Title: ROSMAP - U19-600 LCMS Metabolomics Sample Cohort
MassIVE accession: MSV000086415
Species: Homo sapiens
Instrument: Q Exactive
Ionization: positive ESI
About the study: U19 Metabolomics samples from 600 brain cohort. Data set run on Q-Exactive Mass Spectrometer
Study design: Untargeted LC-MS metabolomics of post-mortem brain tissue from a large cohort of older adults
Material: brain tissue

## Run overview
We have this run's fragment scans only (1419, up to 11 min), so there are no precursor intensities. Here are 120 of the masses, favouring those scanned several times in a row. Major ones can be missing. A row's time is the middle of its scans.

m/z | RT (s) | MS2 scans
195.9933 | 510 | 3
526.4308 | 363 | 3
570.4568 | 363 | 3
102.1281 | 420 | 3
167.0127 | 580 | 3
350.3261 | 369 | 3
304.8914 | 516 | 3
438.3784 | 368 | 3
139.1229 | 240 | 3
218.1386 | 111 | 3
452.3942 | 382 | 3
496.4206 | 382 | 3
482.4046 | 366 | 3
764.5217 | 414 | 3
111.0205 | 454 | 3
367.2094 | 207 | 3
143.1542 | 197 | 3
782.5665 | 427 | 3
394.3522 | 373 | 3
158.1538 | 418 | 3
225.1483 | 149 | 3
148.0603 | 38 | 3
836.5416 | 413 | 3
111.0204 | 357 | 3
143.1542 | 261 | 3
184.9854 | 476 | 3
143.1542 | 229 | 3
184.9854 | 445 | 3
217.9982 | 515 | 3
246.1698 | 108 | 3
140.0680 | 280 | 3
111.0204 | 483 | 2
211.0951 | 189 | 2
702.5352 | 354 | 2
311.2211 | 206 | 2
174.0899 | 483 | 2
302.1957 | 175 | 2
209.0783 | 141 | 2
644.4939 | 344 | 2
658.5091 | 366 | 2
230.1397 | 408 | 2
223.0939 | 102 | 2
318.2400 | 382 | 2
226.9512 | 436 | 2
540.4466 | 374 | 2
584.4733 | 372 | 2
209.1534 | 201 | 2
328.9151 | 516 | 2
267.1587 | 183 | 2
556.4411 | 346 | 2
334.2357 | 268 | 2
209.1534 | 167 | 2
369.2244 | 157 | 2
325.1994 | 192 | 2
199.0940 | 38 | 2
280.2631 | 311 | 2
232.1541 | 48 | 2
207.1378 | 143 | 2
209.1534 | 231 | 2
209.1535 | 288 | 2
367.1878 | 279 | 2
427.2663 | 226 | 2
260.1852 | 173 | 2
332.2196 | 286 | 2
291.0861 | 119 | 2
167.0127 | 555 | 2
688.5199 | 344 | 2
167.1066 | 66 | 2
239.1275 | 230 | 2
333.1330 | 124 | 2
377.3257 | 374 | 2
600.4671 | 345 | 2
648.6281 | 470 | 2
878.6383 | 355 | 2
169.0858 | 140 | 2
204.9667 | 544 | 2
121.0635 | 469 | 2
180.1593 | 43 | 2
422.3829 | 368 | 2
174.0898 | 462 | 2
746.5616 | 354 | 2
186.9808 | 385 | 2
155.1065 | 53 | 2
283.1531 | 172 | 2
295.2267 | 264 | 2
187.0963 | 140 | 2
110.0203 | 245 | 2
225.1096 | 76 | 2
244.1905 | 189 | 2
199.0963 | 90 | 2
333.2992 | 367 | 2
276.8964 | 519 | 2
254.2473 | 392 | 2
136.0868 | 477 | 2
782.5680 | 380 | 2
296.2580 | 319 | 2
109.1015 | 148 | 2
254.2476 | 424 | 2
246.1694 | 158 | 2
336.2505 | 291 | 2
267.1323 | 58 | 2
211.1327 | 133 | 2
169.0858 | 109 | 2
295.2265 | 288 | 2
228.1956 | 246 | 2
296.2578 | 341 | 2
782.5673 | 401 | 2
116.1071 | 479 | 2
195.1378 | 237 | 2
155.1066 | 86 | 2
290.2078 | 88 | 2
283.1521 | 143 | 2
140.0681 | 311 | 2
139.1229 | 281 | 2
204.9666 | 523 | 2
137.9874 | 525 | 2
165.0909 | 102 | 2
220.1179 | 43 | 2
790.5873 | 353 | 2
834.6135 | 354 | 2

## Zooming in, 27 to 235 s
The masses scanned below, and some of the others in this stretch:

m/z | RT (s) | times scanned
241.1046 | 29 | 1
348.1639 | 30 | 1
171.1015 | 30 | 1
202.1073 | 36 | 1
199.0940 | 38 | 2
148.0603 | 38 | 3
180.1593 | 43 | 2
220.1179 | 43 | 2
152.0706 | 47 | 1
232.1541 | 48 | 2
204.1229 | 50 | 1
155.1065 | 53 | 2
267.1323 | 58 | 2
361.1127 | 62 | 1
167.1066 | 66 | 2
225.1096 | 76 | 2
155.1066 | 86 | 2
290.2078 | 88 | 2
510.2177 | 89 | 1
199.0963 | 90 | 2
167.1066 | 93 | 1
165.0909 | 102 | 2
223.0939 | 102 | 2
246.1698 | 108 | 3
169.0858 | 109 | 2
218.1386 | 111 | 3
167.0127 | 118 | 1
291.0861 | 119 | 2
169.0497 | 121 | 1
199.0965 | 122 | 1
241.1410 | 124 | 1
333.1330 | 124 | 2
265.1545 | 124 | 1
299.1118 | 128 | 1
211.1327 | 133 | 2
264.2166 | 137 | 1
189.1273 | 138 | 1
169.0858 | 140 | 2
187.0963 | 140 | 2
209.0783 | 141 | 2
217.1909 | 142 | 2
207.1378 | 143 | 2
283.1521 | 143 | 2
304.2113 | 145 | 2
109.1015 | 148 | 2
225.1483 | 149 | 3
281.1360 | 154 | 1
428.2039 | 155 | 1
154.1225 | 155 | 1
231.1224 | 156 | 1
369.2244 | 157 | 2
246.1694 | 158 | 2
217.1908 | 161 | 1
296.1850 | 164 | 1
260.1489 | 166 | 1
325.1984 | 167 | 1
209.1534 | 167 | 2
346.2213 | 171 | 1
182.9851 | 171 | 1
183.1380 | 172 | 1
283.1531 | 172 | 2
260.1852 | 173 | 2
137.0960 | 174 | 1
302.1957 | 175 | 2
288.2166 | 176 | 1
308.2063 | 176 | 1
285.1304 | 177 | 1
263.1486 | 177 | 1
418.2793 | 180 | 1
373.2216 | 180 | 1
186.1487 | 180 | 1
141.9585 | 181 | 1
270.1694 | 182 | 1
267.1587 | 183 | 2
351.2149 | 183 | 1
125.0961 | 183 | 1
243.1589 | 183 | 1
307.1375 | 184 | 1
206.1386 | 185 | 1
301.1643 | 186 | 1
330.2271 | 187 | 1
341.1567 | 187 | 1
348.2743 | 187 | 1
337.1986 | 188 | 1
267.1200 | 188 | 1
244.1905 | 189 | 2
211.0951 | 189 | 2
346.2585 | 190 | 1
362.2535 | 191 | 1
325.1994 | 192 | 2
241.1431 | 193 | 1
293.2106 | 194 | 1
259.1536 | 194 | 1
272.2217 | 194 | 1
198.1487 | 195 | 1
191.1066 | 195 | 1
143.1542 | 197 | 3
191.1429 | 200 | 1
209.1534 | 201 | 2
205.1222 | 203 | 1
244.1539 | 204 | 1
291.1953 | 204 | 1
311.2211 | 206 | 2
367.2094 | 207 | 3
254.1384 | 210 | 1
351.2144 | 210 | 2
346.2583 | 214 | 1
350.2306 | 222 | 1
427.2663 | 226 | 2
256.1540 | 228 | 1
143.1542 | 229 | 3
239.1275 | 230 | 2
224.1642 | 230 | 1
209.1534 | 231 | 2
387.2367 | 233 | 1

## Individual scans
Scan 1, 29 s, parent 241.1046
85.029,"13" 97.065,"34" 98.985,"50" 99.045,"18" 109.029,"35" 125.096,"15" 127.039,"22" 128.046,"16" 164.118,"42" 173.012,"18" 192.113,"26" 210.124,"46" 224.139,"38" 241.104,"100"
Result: Low-mass fragments fit 164.118 C9H14N3+, 125.096 C8H13O+, 99.045 C5H7O2+, 97.065 C6H9O+, 85.029 C4H5O2+. No confident formula. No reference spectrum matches.

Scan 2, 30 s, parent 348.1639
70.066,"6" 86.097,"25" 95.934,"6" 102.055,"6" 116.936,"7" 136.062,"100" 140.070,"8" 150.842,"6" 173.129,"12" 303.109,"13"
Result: Low-mass fragments fit 173.129 C8H17N2O2+, 136.062 C5H6N5+, 102.055 C4H8NO2+, 86.097 C5H12N+, 70.066 C4H8N+. Commonly read as 136.062 (protonated adenine), 86.097 (leucine or isoleucine immonium), though other structures fit. No confident formula. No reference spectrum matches.

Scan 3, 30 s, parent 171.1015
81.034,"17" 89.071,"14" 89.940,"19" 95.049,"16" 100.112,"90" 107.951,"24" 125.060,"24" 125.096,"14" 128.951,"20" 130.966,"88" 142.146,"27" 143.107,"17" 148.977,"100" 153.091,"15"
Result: Likely formula C9H14O3 ([M+H]+, ion C9H15O3+). Much of the strong signal is not assigned to this ion.

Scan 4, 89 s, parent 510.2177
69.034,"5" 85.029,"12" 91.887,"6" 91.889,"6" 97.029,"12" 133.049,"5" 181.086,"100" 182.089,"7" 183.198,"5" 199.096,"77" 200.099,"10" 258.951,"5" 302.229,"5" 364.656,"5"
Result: Likely formula C21H32O13 ([M+NH4]+, ion C21H36NO13+).
Annotated peaks: 199.096 C10H15O4+; 181.086 C10H13O3+; 133.049 C5H9O4+; 97.029 C5H5O2+; 85.029 C4H5O2+; 69.034 C4H5O+

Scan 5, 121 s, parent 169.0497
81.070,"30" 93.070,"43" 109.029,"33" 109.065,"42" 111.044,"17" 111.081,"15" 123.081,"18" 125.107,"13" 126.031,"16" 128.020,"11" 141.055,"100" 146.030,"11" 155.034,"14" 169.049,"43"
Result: Likely formula C8H8O4 ([M+H]+, ion C8H9O4+).
Candidates for C8H8O4 [M+H]+, with the chance of each: 2,6-Dimethoxyquinone, COC1=CC(=O)C=C(OC)C1=O (0.18); 2,5-Dimethoxy-1,4-benzoquinone, COC1=CC(=O)C(OC)=CC1=O (0.14); 4,5-dimethoxycyclohexa-3,5-diene-1,2-dione, COC1=CC(=O)C(=O)C=C1OC (0.05); 3,5-dimethoxycyclohexa-3,5-diene-1,2-dione, COC1=CC(=O)C(=O)C(OC)=C1 (0.04); other (0.59)
Annotated peaks: 169.049 C8H9O4+ precursor; 155.034 C7H7O4+ loss of CH2; 141.055 C7H9O3+ loss of CO; 126.031 C6H6O3+•; 111.044 C6H7O2+ loss of C2H2O2; 109.029 C6H5O2+ loss of C2H4O2; 81.070 C6H9+ loss of C2O4

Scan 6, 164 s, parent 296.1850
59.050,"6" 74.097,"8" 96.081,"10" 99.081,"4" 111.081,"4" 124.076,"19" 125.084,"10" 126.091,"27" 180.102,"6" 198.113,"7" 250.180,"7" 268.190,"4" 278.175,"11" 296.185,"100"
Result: The ion is C16H26NO4+.
Annotated peaks: 296.185 C16H26NO4+ precursor; 278.175 C16H24NO3+ loss of H2O; 250.180 C15H24NO2+ loss of CH2O2; 198.113 C10H16NO3+ loss of C6H10O; 180.102 C10H14NO2+; 126.091 C7H12NO+; 124.076 C7H10NO+; 111.081 C7H11O+; 99.081 C6H11O+; 96.081 C6H10N+; 74.097 C4H12N+; 59.050 C3H7O+

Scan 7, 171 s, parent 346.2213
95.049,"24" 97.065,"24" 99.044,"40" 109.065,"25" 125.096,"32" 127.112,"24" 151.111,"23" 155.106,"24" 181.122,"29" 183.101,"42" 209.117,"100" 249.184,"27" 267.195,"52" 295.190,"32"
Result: Likely formula C17H28O6 ([M+NH4]+, ion C17H32NO6+). This scan alone may not settle the call.
Annotated peaks: 267.195 C16H27O3+ loss of CH5NO3; 249.184 C16H25O2+; 183.101 C10H15O3+; 181.122 C11H17O2+; 155.106 C9H15O2+; 151.111 C10H15O+; 127.112 C8H15O+; 125.096 C8H13O+; 109.065 C7H9O+; 99.044 C5H7O2+; 97.065 C6H9O+; 95.049 C6H7O+

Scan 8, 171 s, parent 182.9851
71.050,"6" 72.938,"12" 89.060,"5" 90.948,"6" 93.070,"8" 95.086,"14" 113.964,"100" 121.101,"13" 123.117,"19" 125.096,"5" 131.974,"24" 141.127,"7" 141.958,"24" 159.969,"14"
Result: Reads as inorganic or metal-containing ion.

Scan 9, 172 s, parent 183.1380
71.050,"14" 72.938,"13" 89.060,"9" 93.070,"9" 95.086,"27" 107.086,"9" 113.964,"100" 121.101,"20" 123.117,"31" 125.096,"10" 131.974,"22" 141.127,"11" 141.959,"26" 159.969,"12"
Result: Likely formula C11H18O2 ([M+H]+, ion C11H19O2+). Much of the strong signal is not assigned to this ion.

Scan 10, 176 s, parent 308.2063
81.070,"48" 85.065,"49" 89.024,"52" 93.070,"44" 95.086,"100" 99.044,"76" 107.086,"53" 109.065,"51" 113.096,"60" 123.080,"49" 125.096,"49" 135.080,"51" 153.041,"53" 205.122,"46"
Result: Likely formula C14H26O6 ([M+NH4]+, ion C14H30NO6+).
Annotated peaks: 205.122 C13H17O2+; 135.080 C9H11O+; 125.096 C8H13O+; 123.080 C8H11O+; 113.096 C7H13O+; 109.065 C7H9O+; 107.086 C8H11+; 99.044 C5H7O2+; 95.086 C7H11+; 93.070 C7H9+; 89.024 C3H5O3+; 85.065 C5H9O+; 81.070 C6H9+

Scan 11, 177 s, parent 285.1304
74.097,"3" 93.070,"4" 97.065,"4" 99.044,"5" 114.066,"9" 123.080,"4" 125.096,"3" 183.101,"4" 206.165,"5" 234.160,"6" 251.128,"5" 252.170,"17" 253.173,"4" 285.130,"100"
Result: The ion is C12H22NaO6+. This ion alone may not settle the call.
Annotated peaks: 285.130 C12H22NaO6+ precursor; 183.101 C10H15O3+; 125.096 C8H13O+; 123.080 C8H11O+; 99.044 C5H7O2+; 97.065 C6H9O+; 93.070 C7H9+

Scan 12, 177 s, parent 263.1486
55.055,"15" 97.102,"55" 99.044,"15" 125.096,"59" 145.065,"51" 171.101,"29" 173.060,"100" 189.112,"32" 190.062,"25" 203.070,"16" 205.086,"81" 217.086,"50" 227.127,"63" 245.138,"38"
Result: The ion is C12H23O6+.
Annotated peaks: 245.138 C12H21O5+ loss of H2O; 227.127 C12H19O4+ loss of 2 H2O; 189.112 C9H17O4+ loss of C3H6O2; 171.101 C9H15O3+ loss of C3H8O3; 145.065 C10H9O+; 125.096 C8H13O+; 99.044 C5H7O2+; 97.102 C7H13+; 55.055 C4H7+

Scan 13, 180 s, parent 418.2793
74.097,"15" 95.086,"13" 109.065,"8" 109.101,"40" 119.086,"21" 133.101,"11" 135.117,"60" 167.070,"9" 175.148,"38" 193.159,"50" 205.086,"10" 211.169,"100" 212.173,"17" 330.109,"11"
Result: Likely formula C21H36O7 ([M+NH4]+, ion C21H40NO7+).
Annotated peaks: 211.169 C13H23O2+; 205.086 C12H13O3+; 193.159 C13H21O+; 175.148 C13H19+; 167.070 C9H11O3+; 135.117 C10H15+; 133.101 C10H13+; 119.086 C9H11+; 109.101 C8H13+; 109.065 C7H9O+; 95.086 C7H11+

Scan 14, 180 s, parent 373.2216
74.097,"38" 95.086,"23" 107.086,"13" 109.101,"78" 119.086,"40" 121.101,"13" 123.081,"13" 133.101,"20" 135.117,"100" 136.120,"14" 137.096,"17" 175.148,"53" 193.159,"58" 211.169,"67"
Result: Likely formula C19H32O7 ([M+H]+, ion C19H33O7+).
Candidates for C19H32O7 [M+H]+, with the chance of each: CC1=CC(=O)CC(C)(C)C1CCC(C)OC1OC(CO)C(O)C(O)C1O (0.12); other (0.88)
Annotated peaks: 211.169 C13H23O2+; 193.159 C13H21O+; 175.148 C13H19+; 137.096 C9H13O+; 135.117 C10H15+; 133.101 C10H13+; 123.081 C8H11O+; 121.101 C9H13+; 119.086 C9H11+; 109.101 C8H13+; 107.086 C8H11+; 95.086 C7H11+

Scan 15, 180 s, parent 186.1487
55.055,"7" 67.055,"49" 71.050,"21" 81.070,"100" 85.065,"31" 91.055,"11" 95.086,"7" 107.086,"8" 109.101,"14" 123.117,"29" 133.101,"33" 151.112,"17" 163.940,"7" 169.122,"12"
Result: Likely formula C10H16O2 ([M+NH4]+, ion C10H20NO2+).
Annotated peaks: 169.122 C10H17O2+ loss of NH3; 151.112 C10H15O+ loss of H2O + NH3; 133.101 C10H13+ loss of 2 H2O + NH3; 123.117 C9H15+ loss of CH5NO2; 109.101 C8H13+ loss of C2H7NO2; 107.086 C8H11+; 95.086 C7H11+ loss of C3H9NO2; 91.055 C7H7+; 85.065 C5H9O+; 81.070 C6H9+; 71.050 C4H7O+; 67.055 C5H7+; 55.055 C4H7+

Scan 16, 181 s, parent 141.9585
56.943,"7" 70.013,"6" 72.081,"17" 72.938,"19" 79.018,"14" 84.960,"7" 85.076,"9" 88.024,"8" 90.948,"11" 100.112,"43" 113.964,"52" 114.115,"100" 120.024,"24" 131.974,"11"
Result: Likely iron adduct ion: FeC3H4NO2+. This scan alone may not settle the call.

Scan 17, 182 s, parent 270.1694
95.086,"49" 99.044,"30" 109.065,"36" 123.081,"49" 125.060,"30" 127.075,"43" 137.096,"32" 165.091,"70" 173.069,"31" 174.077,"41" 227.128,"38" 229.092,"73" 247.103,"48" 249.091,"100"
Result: Ion formula probably C14H24NO4+.
Annotated peaks: 227.128 C12H19O4+ loss of C2H5N; 165.091 C10H13O2+; 137.096 C9H13O+; 127.075 C7H11O2+; 125.060 C7H9O2+; 123.081 C8H11O+; 109.065 C7H9O+; 99.044 C5H7O2+; 95.086 C7H11+

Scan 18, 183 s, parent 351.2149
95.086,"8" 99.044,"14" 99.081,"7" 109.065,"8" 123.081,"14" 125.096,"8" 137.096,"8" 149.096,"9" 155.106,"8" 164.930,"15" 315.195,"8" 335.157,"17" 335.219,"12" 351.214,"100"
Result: Mass differences fit 2 H2O to 315.195. Low-mass fragments fit 149.096 C10H13O+, 125.096 C8H13O+, 123.081 C8H11O+, 109.065 C7H9O+, 99.081 C6H11O+, 99.044 C5H7O2+, 95.086 C7H11+. No confident formula. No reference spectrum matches.

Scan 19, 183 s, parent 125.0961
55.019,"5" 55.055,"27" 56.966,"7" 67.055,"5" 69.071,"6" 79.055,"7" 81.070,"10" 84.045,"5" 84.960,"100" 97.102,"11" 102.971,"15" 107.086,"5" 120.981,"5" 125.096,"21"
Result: Likely formula C8H12O ([M+H]+, ion C8H13O+). Much of the strong signal is not assigned to this ion.

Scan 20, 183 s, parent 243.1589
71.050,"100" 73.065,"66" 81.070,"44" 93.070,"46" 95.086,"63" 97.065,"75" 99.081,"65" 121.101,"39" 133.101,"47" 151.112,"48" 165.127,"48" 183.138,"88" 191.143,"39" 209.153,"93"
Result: Mass differences fit C2H4O2 to 183.138. Low-mass fragments fit 165.127 C11H17O+, 151.112 C10H15O+, 121.101 C9H13+, 99.081 C6H11O+, 97.065 C6H9O+, 95.086 C7H11+, 93.070 C7H9+. No confident formula. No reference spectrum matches.

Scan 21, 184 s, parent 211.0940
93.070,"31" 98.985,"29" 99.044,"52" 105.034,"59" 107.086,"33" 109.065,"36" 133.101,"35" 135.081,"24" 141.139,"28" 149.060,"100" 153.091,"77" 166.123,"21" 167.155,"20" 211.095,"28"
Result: Low-mass fragments fit 99.044 C5H7O2+. No confident formula. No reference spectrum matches.

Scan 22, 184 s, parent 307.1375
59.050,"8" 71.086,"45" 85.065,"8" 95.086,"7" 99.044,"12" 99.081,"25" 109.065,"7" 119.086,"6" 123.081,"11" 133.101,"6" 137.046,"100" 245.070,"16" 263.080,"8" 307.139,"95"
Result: Low-mass fragments fit 137.046 C5H5N4O+, 133.101 C10H13+, 123.081 C8H11O+, 119.086 C9H11+, 109.065 C7H9O+, 99.081 C6H11O+, 99.044 C5H7O2+, 95.086 C7H11+, 85.065 C5H9O+. No confident formula. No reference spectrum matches.

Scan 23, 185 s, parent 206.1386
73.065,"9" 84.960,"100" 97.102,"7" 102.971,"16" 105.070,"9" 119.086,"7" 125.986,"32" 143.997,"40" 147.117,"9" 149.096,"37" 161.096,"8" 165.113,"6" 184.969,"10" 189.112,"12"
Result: Likely formula C9H16O4 ([M+NH4]+, ion C9H20NO4+). Much of the strong signal is not assigned to this ion.

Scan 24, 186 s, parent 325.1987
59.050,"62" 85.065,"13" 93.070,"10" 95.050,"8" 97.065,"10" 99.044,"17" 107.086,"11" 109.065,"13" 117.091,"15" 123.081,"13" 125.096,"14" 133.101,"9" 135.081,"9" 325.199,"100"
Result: Likely formula C16H30O5 ([M+Na]+, ion C16H30NaO5+). This ion alone may not settle the call.
Annotated peaks: 325.199 C16H30NaO5+ precursor; 135.081 C9H11O+; 133.101 C10H13+; 125.096 C8H13O+; 123.081 C8H11O+; 117.091 C6H13O2+; 109.065 C7H9O+; 107.086 C8H11+; 99.044 C5H7O2+; 97.065 C6H9O+; 95.050 C6H7O+; 93.070 C7H9+; 85.065 C5H9O+; 59.050 C3H7O+

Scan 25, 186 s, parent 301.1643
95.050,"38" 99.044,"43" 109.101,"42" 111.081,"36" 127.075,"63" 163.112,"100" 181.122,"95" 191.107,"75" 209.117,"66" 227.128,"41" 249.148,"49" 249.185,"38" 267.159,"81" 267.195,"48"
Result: Ion formula probably C15H25O6+.
Annotated peaks: 227.128 C12H19O4+ loss of C3H6O2; 209.117 C12H17O3+ loss of C3H8O3; 191.107 C12H15O2+; 181.122 C11H17O2+; 163.112 C11H15O+; 127.075 C7H11O2+; 111.081 C7H11O+; 109.101 C8H13+; 99.044 C5H7O2+; 95.050 C6H7O+

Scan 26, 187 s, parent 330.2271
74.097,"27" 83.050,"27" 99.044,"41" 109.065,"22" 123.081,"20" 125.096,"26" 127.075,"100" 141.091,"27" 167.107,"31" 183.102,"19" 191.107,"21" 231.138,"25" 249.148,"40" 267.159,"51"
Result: Ion formula probably C17H32NO5+.
Candidates for C17H28O5 [M+NH4]+, with the chance of each: Arteether, CCOC1OC2OC3(C)CCC4C(C)CCC(C1C)C24OO3 (0.10); other (0.90)
Annotated peaks: 267.159 C15H23O4+; 249.148 C15H21O3+; 231.138 C15H19O2+; 183.102 C10H15O3+; 167.107 C10H15O2+; 141.091 C8H13O2+; 127.075 C7H11O2+; 125.096 C8H13O+; 123.081 C8H11O+; 109.065 C7H9O+; 99.044 C5H7O2+; 83.050 C5H7O+; 74.097 C4H12N+

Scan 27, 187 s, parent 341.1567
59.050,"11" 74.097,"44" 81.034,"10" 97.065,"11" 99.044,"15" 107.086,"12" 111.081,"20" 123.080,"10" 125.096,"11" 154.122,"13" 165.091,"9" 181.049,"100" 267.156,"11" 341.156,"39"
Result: Likely formula C15H26O7 ([M+Na]+, ion C15H26NaO7+). This ion alone may not settle the call.
Annotated peaks: 341.156 C15H26NaO7+ precursor; 267.156 C13H24NaO4+ loss of C2H2O3; 181.049 C9H9O4+; 165.091 C10H13O2+; 125.096 C8H13O+; 123.080 C8H11O+; 111.081 C7H11O+; 107.086 C8H11+; 99.044 C5H7O2+; 97.065 C6H9O+; 81.034 C5H5O+; 59.050 C3H7O+

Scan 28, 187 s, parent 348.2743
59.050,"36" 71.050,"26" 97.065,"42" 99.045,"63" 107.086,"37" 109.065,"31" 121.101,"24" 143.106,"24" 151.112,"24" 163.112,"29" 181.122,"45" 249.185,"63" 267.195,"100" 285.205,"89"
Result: Likely formula C18H34O5 ([M+NH4]+, ion C18H38NO5+).
Annotated peaks: 267.195 C16H27O3+; 249.185 C16H25O2+; 181.122 C11H17O2+; 163.112 C11H15O+; 151.112 C10H15O+; 143.106 C8H15O2+; 121.101 C9H13+; 109.065 C7H9O+; 107.086 C8H11+; 99.045 C5H7O2+; 97.065 C6H9O+; 71.050 C4H7O+; 59.050 C3H7O+

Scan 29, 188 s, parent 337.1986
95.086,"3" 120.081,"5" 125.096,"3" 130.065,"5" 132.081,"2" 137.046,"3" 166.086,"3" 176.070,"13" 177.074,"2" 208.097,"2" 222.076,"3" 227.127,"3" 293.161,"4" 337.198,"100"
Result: Low-mass fragments fit 137.046 C5H5N4O+, 132.081 C9H10N+, 130.065 C9H8N+, 125.096 C8H13O+, 120.081 C8H10N+, 95.086 C7H11+. Commonly read as 130.065 (indole methylene), 120.081 (phenylalanine immonium), though other structures fit. No confident formula. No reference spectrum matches.

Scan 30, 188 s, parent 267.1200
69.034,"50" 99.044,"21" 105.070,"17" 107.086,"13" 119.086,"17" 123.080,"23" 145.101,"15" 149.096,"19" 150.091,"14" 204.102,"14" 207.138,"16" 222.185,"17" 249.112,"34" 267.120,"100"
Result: Likely formula C12H20O5 ([M+Na]+, ion C12H20NaO5+).
Annotated peaks: 267.120 C12H20NaO5+ precursor; 149.096 C10H13O+; 145.101 C11H13+; 123.080 C8H11O+; 119.086 C9H11+; 107.086 C8H11+; 105.070 C8H9+; 99.044 C5H7O2+; 69.034 C4H5O+

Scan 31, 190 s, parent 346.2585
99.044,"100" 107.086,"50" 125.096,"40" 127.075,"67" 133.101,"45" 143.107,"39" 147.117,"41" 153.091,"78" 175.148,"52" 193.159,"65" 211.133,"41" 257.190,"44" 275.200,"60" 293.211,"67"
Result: Likely formula C18H32O5 ([M+NH4]+, ion C18H36NO5+).
Annotated peaks: 293.211 C18H29O3+ loss of 2 H2O + NH3; 275.200 C18H27O2+; 257.190 C18H25O+; 175.148 C13H19+; 153.091 C9H13O2+; 147.117 C11H15+; 143.107 C8H15O2+; 133.101 C10H13+; 127.075 C7H11O2+; 125.096 C8H13O+; 107.086 C8H11+; 99.044 C5H7O2+

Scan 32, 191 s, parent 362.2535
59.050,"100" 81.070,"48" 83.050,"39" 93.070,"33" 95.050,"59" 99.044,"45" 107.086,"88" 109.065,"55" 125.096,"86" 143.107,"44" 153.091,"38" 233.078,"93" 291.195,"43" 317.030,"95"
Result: Likely formula C18H32O6 ([M+NH4]+, ion C18H36NO6+). This scan alone may not settle the call.
Candidates for C18H32O6 [M+NH4]+, with the chance of each: delta14-10-PhytoF, CCC(O)C=CC1OC(C(O)CCCCCCCC(=O)O)CC1O (0.05); delta14-9-PhytoF, CCC(O)C=CC(O)C1CC(O)C(CCCCCCCC(=O)O)O1 (0.05); FA 18:2+4O, CCC(O)C1CC(O)C(C=CC(O)CCCCCCCC(=O)O)O1 (0.03); other (0.87)
Annotated peaks: 291.195 C18H27O3+; 153.091 C9H13O2+; 143.107 C8H15O2+; 125.096 C8H13O+; 109.065 C7H9O+; 107.086 C8H11+; 99.044 C5H7O2+; 95.050 C6H7O+; 93.070 C7H9+; 83.050 C5H7O+; 81.070 C6H9+; 59.050 C3H7O+

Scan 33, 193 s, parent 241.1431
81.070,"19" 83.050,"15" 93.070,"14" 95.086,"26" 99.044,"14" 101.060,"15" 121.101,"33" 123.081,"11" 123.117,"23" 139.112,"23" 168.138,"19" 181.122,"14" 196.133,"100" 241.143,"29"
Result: Ion formula probably C13H21O4+.
Candidates for C13H20O4 [M+H]+, with the chance of each: bis(prop-2-enyl) heptanedioate, C=CCOC(=O)CCCCCC(=O)OCC=C (0.04); C#CCOC(=O)CCCCCCCCC(=O)O (in silico) (0.03); 9-acetyloxynona-2,7-dienyl acetate, CC(=O)OCC=CCCCC=CCOC(C)=O (0.03); other (0.90)
Annotated peaks: 241.143 C13H21O4+ precursor; 181.122 C11H17O2+ loss of C2H4O2; 139.112 C9H15O+; 123.117 C9H15+; 123.081 C8H11O+; 121.101 C9H13+; 101.060 C5H9O2+; 99.044 C5H7O2+; 95.086 C7H11+; 93.070 C7H9+; 83.050 C5H7O+; 81.070 C6H9+

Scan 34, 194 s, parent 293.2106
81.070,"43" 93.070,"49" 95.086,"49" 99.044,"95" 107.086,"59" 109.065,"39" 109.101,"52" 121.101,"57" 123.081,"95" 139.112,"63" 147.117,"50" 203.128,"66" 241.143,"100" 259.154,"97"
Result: Comes out with scan 31, and together they fit one molecule, C18H32O5, as [M+NH4]+ there and [M+H-2H2O]+ here. That would make the ion C18H29O3+.
Annotated peaks: 147.117 C11H15+; 139.112 C9H15O+; 123.081 C8H11O+; 121.101 C9H13+; 109.101 C8H13+; 109.065 C7H9O+; 107.086 C8H11+; 99.044 C5H7O2+; 95.086 C7H11+; 93.070 C7H9+; 81.070 C6H9+

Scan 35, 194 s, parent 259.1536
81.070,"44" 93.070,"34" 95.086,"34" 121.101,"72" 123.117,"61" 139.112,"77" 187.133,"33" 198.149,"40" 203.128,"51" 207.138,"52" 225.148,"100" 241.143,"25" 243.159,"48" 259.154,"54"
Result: The ion is C13H23O5+.
Annotated peaks: 259.154 C13H23O5+ precursor; 241.143 C13H21O4+ loss of H2O; 203.128 C10H19O4+ loss of C3H4O; 187.133 C10H19O3+ loss of C3H4O2; 139.112 C9H15O+; 123.117 C9H15+; 121.101 C9H13+; 95.086 C7H11+; 93.070 C7H9+; 81.070 C6H9+

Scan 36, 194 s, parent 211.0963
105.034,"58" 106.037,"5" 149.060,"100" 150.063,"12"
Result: Likely 2-(2-Hydroxyethoxy)ethyl benzoate, O=C(OCCOCCO)c1ccccc1 (C11H14O4, [M+H]+).
Candidates for C11H14O4 [M+H]+, with the chance of each: 2-(2-Hydroxyethoxy)ethyl benzoate, O=C(OCCOCCO)c1ccccc1 (0.76); other (0.24)
Annotated peaks: 149.060 C9H9O2+ (*CCOC(=O)c1ccccc1); 105.034 C7H5O+ benzoyl

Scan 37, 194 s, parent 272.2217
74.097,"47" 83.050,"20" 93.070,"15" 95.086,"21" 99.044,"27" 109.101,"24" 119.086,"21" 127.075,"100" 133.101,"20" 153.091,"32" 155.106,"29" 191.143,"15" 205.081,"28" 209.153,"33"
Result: Ion formula probably C15H30NO3+.
Annotated peaks: 209.153 C13H21O2+; 191.143 C13H19O+; 155.106 C9H15O2+; 133.101 C10H13+; 127.075 C7H11O2+; 119.086 C9H11+; 109.101 C8H13+; 99.044 C5H7O2+; 95.086 C7H11+; 93.070 C7H9+; 83.050 C5H7O+

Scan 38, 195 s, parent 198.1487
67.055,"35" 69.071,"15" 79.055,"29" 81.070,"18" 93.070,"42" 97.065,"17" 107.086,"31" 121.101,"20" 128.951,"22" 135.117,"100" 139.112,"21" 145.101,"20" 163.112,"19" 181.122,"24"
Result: Ion formula probably C11H20NO2+.
Annotated peaks: 181.122 C11H17O2+ loss of NH3; 163.112 C11H15O+ loss of H2O + NH3; 145.101 C11H13+ loss of 2 H2O + NH3; 139.112 C9H15O+ loss of C2H5NO; 135.117 C10H15+ loss of CH5NO2; 121.101 C9H13+ loss of C2H7NO2; 107.086 C8H11+ loss of C3H9NO2; 97.065 C6H9O+; 93.070 C7H9+; 81.070 C6H9+; 79.055 C6H7+; 69.071 C5H9+; 67.055 C5H7+

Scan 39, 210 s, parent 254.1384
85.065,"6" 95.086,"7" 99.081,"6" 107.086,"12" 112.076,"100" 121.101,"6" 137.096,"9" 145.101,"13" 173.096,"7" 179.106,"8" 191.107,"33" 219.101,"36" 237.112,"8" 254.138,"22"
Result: The ion is C13H20NO4+.
Annotated peaks: 254.138 C13H20NO4+ precursor; 237.112 C13H17O4+ loss of NH3; 219.101 C13H15O3+ loss of H2O + NH3; 191.107 C12H15O2+ loss of CH5NO2; 179.106 C11H15O2+ loss of C2H5NO2; 173.096 C12H13O+; 145.101 C11H13+; 137.096 C9H13O+; 121.101 C9H13+; 107.086 C8H11+; 99.081 C6H11O+; 95.086 C7H11+; 85.065 C5H9O+

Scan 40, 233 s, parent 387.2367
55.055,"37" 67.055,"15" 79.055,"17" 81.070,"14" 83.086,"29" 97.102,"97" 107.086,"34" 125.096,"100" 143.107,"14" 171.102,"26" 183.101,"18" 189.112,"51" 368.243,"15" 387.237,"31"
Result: The ion is C20H35O7+.
Annotated peaks: 387.237 C20H35O7+ precursor; 189.112 C9H17O4+; 183.101 C10H15O3+; 171.102 C9H15O3+; 143.107 C8H15O2+; 125.096 C8H13O+; 107.086 C8H11+; 97.102 C7H13+; 83.086 C6H11+; 81.070 C6H9+; 79.055 C6H7+; 67.055 C5H7+; 55.055 C4H7+

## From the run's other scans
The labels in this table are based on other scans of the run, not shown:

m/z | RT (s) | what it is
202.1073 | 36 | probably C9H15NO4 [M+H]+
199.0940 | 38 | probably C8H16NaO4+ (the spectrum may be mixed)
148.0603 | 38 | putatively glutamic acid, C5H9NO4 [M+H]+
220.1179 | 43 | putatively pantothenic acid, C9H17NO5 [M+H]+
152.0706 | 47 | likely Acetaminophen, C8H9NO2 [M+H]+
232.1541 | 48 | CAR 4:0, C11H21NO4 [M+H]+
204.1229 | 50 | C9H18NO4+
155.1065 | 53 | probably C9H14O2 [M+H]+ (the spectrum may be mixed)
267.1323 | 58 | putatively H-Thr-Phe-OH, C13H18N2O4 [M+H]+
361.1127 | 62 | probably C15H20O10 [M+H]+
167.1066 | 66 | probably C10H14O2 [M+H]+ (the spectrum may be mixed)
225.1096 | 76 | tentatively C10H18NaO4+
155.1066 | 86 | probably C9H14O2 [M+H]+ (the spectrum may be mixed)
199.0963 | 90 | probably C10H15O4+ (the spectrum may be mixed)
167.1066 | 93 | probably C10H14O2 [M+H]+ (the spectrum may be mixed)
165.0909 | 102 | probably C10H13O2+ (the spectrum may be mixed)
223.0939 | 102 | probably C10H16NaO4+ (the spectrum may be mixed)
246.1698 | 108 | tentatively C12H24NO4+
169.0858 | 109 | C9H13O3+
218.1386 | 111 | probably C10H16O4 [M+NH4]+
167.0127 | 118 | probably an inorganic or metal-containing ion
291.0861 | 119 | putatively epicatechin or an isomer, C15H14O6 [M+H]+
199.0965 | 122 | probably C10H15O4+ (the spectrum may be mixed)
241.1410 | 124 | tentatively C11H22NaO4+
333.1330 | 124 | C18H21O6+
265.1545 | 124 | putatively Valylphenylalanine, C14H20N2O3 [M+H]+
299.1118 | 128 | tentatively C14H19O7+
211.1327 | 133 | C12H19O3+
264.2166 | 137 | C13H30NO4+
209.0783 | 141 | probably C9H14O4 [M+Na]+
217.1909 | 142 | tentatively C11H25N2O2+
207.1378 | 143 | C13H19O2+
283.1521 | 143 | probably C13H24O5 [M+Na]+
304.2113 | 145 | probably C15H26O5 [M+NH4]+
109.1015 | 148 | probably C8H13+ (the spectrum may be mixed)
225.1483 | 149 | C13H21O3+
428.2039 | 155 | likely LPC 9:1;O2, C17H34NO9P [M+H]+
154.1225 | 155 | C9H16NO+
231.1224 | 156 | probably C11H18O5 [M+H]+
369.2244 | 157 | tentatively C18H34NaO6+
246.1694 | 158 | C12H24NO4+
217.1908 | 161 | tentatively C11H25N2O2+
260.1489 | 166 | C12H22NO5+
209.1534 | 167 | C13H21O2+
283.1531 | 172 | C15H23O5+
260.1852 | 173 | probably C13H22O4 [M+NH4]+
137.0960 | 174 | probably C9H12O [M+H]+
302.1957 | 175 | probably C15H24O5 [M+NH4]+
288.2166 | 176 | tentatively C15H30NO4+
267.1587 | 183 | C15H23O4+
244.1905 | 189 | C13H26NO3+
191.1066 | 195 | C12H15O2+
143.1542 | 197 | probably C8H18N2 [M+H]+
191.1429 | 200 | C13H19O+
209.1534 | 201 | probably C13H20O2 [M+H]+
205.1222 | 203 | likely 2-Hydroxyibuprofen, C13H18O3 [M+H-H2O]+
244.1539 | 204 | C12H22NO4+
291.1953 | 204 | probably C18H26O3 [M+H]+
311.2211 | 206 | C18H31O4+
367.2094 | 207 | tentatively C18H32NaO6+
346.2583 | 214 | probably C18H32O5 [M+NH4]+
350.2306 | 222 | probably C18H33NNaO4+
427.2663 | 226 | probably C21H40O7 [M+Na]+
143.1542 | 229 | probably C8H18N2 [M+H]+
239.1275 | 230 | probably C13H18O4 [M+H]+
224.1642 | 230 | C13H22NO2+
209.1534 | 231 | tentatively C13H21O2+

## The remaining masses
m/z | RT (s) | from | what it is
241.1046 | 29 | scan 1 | unknown
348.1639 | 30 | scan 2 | unknown
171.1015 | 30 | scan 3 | probably C9H14O3 [M+H]+ (the spectrum may be mixed)
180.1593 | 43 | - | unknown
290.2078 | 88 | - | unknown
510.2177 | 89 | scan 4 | probably C21H32O13 [M+NH4]+
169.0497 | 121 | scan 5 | probably C8H8O4 [M+H]+
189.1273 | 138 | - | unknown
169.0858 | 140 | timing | probably [M+H-H2O]+ of the molecule that gives 209.0783 (C9H14O4)
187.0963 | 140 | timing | probably [M+H]+ of the molecule that gives 209.0783 (C9H14O4)
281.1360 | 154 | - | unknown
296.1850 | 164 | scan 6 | C16H26NO4+
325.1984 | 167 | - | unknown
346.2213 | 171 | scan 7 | probably C17H28O6 [M+NH4]+
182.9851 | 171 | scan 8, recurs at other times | probably an inorganic or metal-containing ion (perhaps background, or a peak's tail)
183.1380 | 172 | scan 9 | probably C11H18O2 [M+H]+ (the spectrum may be mixed)
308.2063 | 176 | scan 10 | probably C14H26O6 [M+NH4]+
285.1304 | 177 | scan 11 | probably C12H22NaO6+
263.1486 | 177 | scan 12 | C12H23O6+
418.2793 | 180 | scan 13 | probably C21H36O7 [M+NH4]+
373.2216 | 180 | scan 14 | probably C19H32O7 [M+H]+
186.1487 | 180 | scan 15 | probably C10H16O2 [M+NH4]+
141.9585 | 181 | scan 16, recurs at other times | probably an iron adduct ion (perhaps background, or a peak's tail)
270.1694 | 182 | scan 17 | tentatively C14H24NO4+
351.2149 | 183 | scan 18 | unknown
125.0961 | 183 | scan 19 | probably C8H12O [M+H]+ (the spectrum may be mixed)
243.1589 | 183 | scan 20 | unknown
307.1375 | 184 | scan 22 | unknown
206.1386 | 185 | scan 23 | probably C9H16O4 [M+NH4]+ (the spectrum may be mixed)
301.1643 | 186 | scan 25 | tentatively C15H25O6+
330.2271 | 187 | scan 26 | tentatively C17H32NO5+
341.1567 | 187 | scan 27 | probably C15H26O7 [M+Na]+
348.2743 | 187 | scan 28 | probably C18H34O5 [M+NH4]+
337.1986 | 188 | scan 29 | unknown
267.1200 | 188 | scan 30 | probably C12H20O5 [M+Na]+
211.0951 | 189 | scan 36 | likely 2-(2-Hydroxyethoxy)ethyl benzoate, C11H14O4 [M+H]+, usually a lab contaminant
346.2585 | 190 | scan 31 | probably C18H32O5 [M+NH4]+
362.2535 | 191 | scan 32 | probably C18H32O6 [M+NH4]+
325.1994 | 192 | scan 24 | probably C16H30O5 [M+Na]+
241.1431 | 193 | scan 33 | tentatively C13H21O4+
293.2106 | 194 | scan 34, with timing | probably [M+H-2H2O]+ of the molecule that gives 346.2585 (C18H32O5)
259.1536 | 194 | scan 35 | C13H23O5+
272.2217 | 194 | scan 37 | tentatively C15H30NO3+
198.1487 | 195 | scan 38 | tentatively C11H20NO2+
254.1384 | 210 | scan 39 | C13H20NO4+
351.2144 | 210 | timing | probably [M+Na]+ of the molecule that gives 346.2583 (C18H32O5)
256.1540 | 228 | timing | probably [M+NH4]+ of the molecule that gives 239.1275 (C13H18O4)
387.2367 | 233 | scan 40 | C20H35O7+

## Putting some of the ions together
- At 141 s, 3 masses probably come from one molecule, C9H14O4: 209.0783 [M+Na]+, 187.0963 [M+H]+ and 169.0858 [M+H-H2O]+.
- At 190 s, 2 masses probably come from one molecule, C18H32O5: 346.2585 [M+NH4]+ and 293.2106 [M+H-2H2O]+.
- At 214 s, 2 masses probably come from one molecule, C18H32O5: 346.2583 [M+NH4]+ and 351.2144 [M+Na]+.
- At 230 s, 2 masses probably come from one molecule, C13H18O4: 239.1275 [M+H]+ and 256.1540 [M+NH4]+.